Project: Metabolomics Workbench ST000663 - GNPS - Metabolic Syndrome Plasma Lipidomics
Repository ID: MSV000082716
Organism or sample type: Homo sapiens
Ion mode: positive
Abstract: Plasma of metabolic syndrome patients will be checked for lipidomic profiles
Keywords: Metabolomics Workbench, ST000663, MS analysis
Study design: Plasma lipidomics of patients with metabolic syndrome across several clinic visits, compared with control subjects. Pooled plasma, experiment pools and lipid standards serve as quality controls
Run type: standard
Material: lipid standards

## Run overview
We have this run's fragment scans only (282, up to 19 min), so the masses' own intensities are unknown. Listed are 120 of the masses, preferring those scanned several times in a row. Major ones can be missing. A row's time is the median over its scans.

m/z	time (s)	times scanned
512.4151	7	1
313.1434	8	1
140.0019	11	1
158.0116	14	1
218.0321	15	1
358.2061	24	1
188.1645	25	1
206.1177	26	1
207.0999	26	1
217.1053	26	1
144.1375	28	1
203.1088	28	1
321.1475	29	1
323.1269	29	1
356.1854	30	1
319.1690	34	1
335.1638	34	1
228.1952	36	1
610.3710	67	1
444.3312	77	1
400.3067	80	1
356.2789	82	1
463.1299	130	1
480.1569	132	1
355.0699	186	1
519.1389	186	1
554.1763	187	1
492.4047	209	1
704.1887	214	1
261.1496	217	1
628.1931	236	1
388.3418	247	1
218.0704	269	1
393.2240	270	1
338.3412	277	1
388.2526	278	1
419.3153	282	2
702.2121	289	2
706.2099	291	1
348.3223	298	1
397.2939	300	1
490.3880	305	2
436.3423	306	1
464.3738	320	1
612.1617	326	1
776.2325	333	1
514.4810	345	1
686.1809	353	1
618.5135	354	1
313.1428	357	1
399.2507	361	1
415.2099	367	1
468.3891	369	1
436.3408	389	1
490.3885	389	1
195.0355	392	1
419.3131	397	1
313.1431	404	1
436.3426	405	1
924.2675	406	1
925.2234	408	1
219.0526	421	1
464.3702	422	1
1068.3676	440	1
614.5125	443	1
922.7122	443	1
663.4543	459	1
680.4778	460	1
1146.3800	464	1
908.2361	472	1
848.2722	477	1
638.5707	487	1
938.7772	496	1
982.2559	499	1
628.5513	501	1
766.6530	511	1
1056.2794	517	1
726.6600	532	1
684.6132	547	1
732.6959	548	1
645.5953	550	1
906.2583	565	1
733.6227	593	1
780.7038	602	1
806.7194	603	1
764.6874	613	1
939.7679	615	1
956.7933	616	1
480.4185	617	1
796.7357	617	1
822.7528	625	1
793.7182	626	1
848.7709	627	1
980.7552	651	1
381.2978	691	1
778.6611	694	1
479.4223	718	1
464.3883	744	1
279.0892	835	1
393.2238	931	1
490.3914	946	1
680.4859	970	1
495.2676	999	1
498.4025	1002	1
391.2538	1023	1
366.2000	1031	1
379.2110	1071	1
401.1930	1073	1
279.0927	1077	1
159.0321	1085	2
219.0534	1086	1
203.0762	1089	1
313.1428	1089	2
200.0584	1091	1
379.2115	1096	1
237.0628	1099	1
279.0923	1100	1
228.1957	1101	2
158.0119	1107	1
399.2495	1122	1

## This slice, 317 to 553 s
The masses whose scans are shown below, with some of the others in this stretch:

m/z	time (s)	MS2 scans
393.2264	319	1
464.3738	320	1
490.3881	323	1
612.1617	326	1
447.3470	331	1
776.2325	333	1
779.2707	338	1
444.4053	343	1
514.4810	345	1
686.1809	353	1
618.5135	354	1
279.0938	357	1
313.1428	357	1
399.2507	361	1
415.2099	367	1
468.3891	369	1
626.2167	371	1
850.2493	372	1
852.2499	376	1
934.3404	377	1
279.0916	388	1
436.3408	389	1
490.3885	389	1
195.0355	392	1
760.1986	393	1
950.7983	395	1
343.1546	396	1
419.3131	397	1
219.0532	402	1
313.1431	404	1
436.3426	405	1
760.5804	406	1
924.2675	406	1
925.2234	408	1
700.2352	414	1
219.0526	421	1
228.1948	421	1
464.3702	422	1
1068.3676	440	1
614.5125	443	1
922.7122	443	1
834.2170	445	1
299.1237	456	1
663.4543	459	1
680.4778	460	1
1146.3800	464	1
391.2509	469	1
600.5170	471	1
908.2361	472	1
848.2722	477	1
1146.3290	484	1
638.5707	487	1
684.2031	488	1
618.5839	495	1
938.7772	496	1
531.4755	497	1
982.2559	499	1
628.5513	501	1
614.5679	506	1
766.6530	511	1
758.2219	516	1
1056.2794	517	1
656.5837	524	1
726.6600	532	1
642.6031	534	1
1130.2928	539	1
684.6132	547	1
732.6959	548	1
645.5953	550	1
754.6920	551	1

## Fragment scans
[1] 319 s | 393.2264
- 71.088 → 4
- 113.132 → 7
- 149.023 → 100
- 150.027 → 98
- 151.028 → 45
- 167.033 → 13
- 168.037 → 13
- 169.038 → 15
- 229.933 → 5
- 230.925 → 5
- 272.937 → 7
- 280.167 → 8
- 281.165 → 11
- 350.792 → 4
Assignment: Best ion formula, uncertain: C22H33O6+. This spectrum alone may not be enough to confirm it.

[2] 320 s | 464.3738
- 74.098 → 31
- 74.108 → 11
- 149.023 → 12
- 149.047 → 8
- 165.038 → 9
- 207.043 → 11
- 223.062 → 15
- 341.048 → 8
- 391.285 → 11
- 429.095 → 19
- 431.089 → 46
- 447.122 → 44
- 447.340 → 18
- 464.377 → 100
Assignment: Low-mass fragments fit 74.098 C4H12N+. No formula scored well. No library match.

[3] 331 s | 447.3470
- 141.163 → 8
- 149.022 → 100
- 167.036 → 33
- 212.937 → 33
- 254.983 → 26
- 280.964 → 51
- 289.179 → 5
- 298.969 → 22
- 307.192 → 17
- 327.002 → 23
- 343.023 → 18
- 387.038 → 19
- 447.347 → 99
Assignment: Peaks explained: 307.192 C18H27O4+, 167.036 C8H7O4+, 149.022 C8H5O3+. Ion C28H47O4+, likely [M+H]+ of C28H46O4; structure open.

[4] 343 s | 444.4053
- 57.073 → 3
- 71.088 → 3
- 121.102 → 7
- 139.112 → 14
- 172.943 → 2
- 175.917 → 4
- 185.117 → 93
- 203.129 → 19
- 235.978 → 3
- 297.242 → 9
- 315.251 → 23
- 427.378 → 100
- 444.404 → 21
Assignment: Fragments: 427.378 C26H51O4+, 315.251 C18H35O4+, 185.117 C10H17O3+. The ion is C26H54NO4+. (p = 1.00)

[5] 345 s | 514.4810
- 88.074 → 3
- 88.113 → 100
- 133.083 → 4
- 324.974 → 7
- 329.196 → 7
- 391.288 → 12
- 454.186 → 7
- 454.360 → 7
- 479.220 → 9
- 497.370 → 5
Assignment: Low-mass fragments fit 88.113 C5H14N+. Candidate ion formulas, none certain: C31H64NO4+, score 0.25. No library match.

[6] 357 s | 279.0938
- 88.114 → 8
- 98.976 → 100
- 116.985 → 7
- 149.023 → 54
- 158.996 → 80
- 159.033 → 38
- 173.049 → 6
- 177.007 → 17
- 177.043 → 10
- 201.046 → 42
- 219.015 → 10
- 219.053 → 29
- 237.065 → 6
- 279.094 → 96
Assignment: Losses from the precursor: C6H6 to 201.046. The ion is C18H16OP+. Some main peaks are unassigned, so the spectrum may be mixed.

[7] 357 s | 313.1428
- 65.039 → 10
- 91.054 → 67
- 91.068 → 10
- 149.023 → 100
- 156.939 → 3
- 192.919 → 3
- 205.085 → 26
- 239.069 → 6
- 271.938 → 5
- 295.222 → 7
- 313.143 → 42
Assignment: Fragment formulas: 205.085 C12H13O3+, 149.023 C8H5O3+, 91.054 C7H7+. [M+H]+ of C19H20O4; probably Benzyl butyl phthalate, CCCCOC(=O)c1ccccc1C(=O)OCc1ccccc1 or a near isomer. (p = 0.81). Likely class: Benzene and substituted derivatives.
Possible structures for C19H20O4 [M+H]+ (probability):
Benzyl butyl phthalate, CCCCOC(=O)c1ccccc1C(=O)OCc1ccccc1: 0.45
other: 0.55

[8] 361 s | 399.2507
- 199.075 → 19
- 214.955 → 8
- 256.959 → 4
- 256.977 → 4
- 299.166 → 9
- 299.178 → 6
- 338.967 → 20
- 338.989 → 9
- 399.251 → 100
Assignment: The ion is C18H40O7P+.

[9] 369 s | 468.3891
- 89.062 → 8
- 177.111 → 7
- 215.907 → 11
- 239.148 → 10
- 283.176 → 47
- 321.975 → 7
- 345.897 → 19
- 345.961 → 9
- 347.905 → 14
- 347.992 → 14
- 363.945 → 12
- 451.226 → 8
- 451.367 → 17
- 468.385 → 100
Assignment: Assigned product ions: 451.367 C24H51O7+, 283.176 C12H27O7+, 239.148 C10H23O6+. Ion C24H54NO7+, likely [M+NH4]+ of C24H50O7; structure open.

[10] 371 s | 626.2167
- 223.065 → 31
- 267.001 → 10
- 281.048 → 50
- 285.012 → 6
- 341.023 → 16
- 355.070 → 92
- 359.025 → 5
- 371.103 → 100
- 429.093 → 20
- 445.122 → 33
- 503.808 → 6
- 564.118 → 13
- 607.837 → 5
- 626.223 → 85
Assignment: Assigned product ions: 429.093 C20H22KO8+, 371.103 C22H20KO3+, 223.065 C8H15O5S+. C31H41KNO8S+ fits the precursor's mass; [M+K]+ of C31H41NO8S. Structure not assigned.

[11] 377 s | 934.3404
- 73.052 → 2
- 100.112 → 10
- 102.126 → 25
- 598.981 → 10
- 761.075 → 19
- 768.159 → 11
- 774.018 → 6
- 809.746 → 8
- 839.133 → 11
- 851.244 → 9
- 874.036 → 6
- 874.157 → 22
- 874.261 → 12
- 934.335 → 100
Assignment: Low-mass fragments fit 102.126 C6H16N+, 100.112 C6H14N+. No formula scored well. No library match.

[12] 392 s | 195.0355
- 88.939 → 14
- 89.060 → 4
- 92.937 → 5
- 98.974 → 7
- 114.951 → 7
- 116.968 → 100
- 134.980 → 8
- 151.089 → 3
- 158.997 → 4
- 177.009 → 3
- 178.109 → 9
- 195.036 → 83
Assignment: Likely inorganic or metal-containing ion. (p = 0.80)

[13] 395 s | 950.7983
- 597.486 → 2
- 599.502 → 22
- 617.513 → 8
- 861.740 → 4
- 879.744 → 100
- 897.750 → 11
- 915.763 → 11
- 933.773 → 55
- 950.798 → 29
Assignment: Losses from the precursor: NH3 to 933.773, H2O + NH3 to 915.763. Peaks explained: 933.773 C57H105O9+, 915.763 C57H103O8+, 879.744 C57H99O6+. Best ion formula, uncertain: C57H108NO9+.

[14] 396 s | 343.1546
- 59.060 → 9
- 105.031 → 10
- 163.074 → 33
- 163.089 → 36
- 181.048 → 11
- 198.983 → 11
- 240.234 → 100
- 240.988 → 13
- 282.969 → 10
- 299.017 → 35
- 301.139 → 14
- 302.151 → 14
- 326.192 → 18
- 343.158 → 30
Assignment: Best ion formula, uncertain: C20H23O5+. A better scan would help confirm this.

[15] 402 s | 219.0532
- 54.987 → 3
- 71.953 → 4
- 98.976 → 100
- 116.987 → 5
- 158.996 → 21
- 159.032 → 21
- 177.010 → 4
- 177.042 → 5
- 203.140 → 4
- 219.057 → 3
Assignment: Likely metal adduct ion. (p = 0.60)

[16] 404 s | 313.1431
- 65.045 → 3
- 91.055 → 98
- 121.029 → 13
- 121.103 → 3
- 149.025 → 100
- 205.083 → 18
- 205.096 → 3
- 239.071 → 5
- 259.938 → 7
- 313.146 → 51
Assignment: Fragments: 149.025 C8H5O3+, 121.029 C7H5O2+, 91.055 C7H7+. [M+H]+ of C19H20O4; probably Benzyl butyl phthalate, CCCCOC(=O)c1ccccc1C(=O)OCc1ccccc1 or a near isomer. (p = 0.81). Likely class: Benzene and substituted derivatives.
Possible structures for C19H20O4 [M+H]+ (probability):
Benzyl butyl phthalate, CCCCOC(=O)c1ccccc1C(=O)OCc1ccccc1: 0.45
other: 0.55

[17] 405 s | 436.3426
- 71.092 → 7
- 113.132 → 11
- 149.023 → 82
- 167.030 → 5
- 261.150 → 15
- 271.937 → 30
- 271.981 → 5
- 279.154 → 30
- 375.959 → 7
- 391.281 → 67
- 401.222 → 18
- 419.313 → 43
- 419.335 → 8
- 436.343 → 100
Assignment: Best ion formula, uncertain: C26H46NO4+. (p = 0.74). Likely class: Benzene and substituted derivatives. A better scan would help confirm this.
Possible structures for C26H42O4 [M+NH4]+ (probability):
2-octadecoxycarbonylbenzoic acid, CCCCCCCCCCCCCCCCCCOC(=O)c1ccccc1C(=O)O: 0.08
Dinonyl phthalate, CCCCCCCCCOC(=O)c1ccccc1C(=O)OCCCCCCCCC: 0.07
Octyl decyl phthalate, CCCCCCCCCCOC(=O)c1ccccc1C(=O)OCCCCCCCC: 0.03
other: 0.82

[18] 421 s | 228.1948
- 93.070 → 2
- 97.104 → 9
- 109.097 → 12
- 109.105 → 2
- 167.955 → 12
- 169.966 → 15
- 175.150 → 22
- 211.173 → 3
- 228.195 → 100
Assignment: Best ion formula, uncertain: C13H26NO2+.

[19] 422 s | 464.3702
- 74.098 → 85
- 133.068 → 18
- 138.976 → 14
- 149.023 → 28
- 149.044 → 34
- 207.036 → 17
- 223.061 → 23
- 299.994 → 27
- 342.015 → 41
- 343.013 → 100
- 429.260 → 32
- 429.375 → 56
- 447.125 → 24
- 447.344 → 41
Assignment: Losses from the precursor: NH3 to 447.344. Low-mass fragments fit 74.098 C4H12N+. No formula scored well. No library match.

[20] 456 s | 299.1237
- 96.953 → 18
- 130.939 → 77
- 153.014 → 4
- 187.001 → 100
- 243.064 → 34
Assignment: Assigned product ions: 243.064 C8H20O2PS2+, 187.001 C4H12O2PS2+, 130.939 H4O2PS2+. Ion C12H28O2PS2+, likely [M+H]+ of C12H27O2PS2; structure open. (p = 0.95).
Possible structures for C12H27O2PS2 [M+H]+ (probability):
1-bis(butylsulfanyl)phosphoryloxybutane, CCCCOP(=O)(SCCCC)SCCCC: 0.08
CC(C)COP(=O)(SCC(C)C)SCC(C)C: 0.08
2-bis(butan-2-ylsulfanyl)phosphoryloxybutane, CCC(C)OP(=O)(SC(C)CC)SC(C)CC: 0.03
other: 0.81

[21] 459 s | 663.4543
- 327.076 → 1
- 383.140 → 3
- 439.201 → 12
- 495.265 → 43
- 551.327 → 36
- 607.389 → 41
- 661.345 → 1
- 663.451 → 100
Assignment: The precursor loses C4H8 (butene) to 607.389. Neutral formula C42H63O4P ([M+H]+); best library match Tris(2,4-di-tert-butylphenyl)phosphate, SMILES CC(C)(C)c1ccc(OP(=O)(Oc2ccc(C(C)(C)C)cc2C(C)(C)C)Oc2ccc(C(C)(C)C)cc2C(C)(C)C)c(C(C)(C)C)c1. Class: Organic acids and derivatives > Organic phosphoric acids and derivatives.

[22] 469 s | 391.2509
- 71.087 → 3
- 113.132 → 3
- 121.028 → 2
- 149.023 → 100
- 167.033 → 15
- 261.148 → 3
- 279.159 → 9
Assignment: Candidate ion formulas, none certain: C23H35O5+, score 0.22. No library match.

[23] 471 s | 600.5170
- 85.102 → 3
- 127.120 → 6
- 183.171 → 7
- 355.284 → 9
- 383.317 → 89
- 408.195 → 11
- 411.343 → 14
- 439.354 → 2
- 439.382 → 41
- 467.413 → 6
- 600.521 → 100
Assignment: Assigned ions: 439.382 C27H51O4+, 411.343 C25H47O4+, 383.317 C23H43O4+, 355.284 C21H39O4+. Level 3: TG 32:0 | C35H66O6 | [M+NH4]+. Sum composition; the individual chains are not resolved.

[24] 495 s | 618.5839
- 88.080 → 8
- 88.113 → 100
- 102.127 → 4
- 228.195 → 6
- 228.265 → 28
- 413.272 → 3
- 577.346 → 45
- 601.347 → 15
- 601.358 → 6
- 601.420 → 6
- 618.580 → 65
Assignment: Tentatively the lipid Cer 38:0;O2 (C38H77NO3, [M+Na]+). This ion alone may not settle the call. (p = 0.61)

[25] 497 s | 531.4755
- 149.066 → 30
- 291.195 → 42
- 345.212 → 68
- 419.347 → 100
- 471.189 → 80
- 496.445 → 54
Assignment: Best ion formula, uncertain: C35H63O3+. A better scan would help confirm this.

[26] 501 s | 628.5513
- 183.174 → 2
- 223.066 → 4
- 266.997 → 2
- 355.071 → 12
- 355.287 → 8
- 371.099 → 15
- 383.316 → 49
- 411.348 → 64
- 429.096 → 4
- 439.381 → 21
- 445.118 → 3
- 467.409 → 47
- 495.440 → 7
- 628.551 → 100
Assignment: Peaks explained: 467.409 C29H55O4+, 439.381 C27H51O4+, 411.348 C25H47O4+, 383.316 C23H43O4+. Level 3: TG 34:0 | C37H70O6 | [M+NH4]+.

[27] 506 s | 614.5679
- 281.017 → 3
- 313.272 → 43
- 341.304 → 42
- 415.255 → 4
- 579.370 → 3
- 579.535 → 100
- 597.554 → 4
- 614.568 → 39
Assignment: Peaks explained: 579.535 C37H71O4+, 313.272 C19H37O3+. diacylglycerol; DG 16:0_18:0; C37H72O5; [M+NH4]+. The spectrum gives chain length, not branching or attachment site.

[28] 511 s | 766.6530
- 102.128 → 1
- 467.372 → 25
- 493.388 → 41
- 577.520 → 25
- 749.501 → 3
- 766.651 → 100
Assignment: Assigned product ions: 577.520 C37H69O4+, 493.388 C30H53O5+, 467.372 C28H51O5+. Best ion formula, uncertain: C46H88NO7+.

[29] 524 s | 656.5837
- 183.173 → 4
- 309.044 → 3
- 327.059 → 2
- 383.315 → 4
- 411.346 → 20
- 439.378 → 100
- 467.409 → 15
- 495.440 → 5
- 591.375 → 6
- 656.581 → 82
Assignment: Assigned ions: 467.409 C29H55O4+, 439.378 C27H51O4+, 411.346 C25H47O4+. [M+NH4]+ of TG 36:0, C39H74O6 (rule-based lipid annotation).

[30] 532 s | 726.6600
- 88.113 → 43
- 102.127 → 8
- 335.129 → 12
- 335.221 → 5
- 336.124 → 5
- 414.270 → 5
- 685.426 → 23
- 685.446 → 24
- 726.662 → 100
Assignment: Best ion formula, uncertain: C44H88NO6+. A better scan would help confirm this.

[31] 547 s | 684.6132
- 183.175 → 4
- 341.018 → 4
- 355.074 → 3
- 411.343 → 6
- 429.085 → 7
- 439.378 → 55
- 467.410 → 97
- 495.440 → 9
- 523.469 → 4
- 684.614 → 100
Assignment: triacylglycerol; TG 38:0; C41H78O6; [M+NH4]+.

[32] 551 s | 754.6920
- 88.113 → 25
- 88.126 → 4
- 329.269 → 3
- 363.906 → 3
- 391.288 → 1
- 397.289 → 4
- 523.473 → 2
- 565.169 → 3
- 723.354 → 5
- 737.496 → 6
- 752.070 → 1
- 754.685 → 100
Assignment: Fragment formulas: 523.473 C33H63O4+, 329.269 C19H37O4+. Best ion formula, uncertain: C46H92NO6+. (p = 0.72)

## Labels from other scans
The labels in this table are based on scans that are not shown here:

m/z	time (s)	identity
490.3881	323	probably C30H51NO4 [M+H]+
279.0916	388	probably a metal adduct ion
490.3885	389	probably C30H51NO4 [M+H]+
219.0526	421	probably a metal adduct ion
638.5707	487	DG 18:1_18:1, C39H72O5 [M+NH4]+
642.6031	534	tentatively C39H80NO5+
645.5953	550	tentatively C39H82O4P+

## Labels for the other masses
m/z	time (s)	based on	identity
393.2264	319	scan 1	tentatively C22H33O6+
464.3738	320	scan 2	unknown
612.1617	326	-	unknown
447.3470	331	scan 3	probably C28H46O4 [M+H]+
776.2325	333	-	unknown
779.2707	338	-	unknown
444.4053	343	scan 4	C26H54NO4+
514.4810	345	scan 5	unknown
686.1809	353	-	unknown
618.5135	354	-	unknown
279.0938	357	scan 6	probably C18H16OP+ (the spectrum may be mixed)
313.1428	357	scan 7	likely Benzyl butyl phthalate or an isomer, C19H20O4 [M+H]+, usually a lab contaminant
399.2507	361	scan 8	probably C18H40O7P+
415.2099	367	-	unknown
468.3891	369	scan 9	probably C24H50O7 [M+NH4]+
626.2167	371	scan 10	probably C31H41NO8S [M+K]+
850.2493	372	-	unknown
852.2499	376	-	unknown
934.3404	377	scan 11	unknown
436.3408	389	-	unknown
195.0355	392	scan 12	probably an inorganic or metal-containing ion
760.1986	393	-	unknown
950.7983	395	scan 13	tentatively C57H108NO9+
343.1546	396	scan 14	tentatively C20H23O5+
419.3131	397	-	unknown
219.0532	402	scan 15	probably a metal adduct ion
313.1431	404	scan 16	likely Benzyl butyl phthalate or an isomer, C19H20O4 [M+H]+, usually a lab contaminant
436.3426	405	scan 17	tentatively C26H46NO4+
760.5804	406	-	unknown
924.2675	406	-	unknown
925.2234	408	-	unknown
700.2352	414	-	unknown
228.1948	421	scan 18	tentatively C13H26NO2+
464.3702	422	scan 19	unknown
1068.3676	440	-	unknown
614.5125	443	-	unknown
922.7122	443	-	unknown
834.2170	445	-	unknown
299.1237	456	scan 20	probably C12H27O2PS2 [M+H]+
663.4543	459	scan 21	putatively Tris(2,4-di-tert-butylphenyl)phosphate, C42H63O4P [M+H]+, usually a lab contaminant
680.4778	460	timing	probably [M+NH4]+ of the molecule that gives 663.4543 (putatively Tris(2,4-di-tert-butylphenyl)phosphate), usually a lab contaminant
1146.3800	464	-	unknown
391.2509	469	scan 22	unknown
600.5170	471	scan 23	TG 32:0, C35H66O6 [M+NH4]+
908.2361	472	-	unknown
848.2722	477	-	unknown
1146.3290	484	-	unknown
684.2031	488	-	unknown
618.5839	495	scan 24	tentatively Cer 38:0;O2, C38H77NO3 [M+Na]+
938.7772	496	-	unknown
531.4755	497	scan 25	tentatively C35H63O3+
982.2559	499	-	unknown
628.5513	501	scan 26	TG 34:0, C37H70O6 [M+NH4]+
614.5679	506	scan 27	DG 16:0_18:0, C37H72O5 [M+NH4]+
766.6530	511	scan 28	tentatively C46H88NO7+
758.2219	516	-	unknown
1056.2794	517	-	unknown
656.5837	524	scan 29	TG 36:0, C39H74O6 [M+NH4]+
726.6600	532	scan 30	tentatively C44H88NO6+
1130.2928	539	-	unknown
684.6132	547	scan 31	TG 38:0, C41H78O6 [M+NH4]+
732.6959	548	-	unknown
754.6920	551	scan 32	tentatively C46H92NO6+

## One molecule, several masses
- At 459 s, 2 masses probably come from one molecule, putatively Tris(2,4-di-tert-butylphenyl)phosphate (C42H63O4P), usually a lab contaminant: 663.4543 [M+H]+ and 680.4778 [M+NH4]+.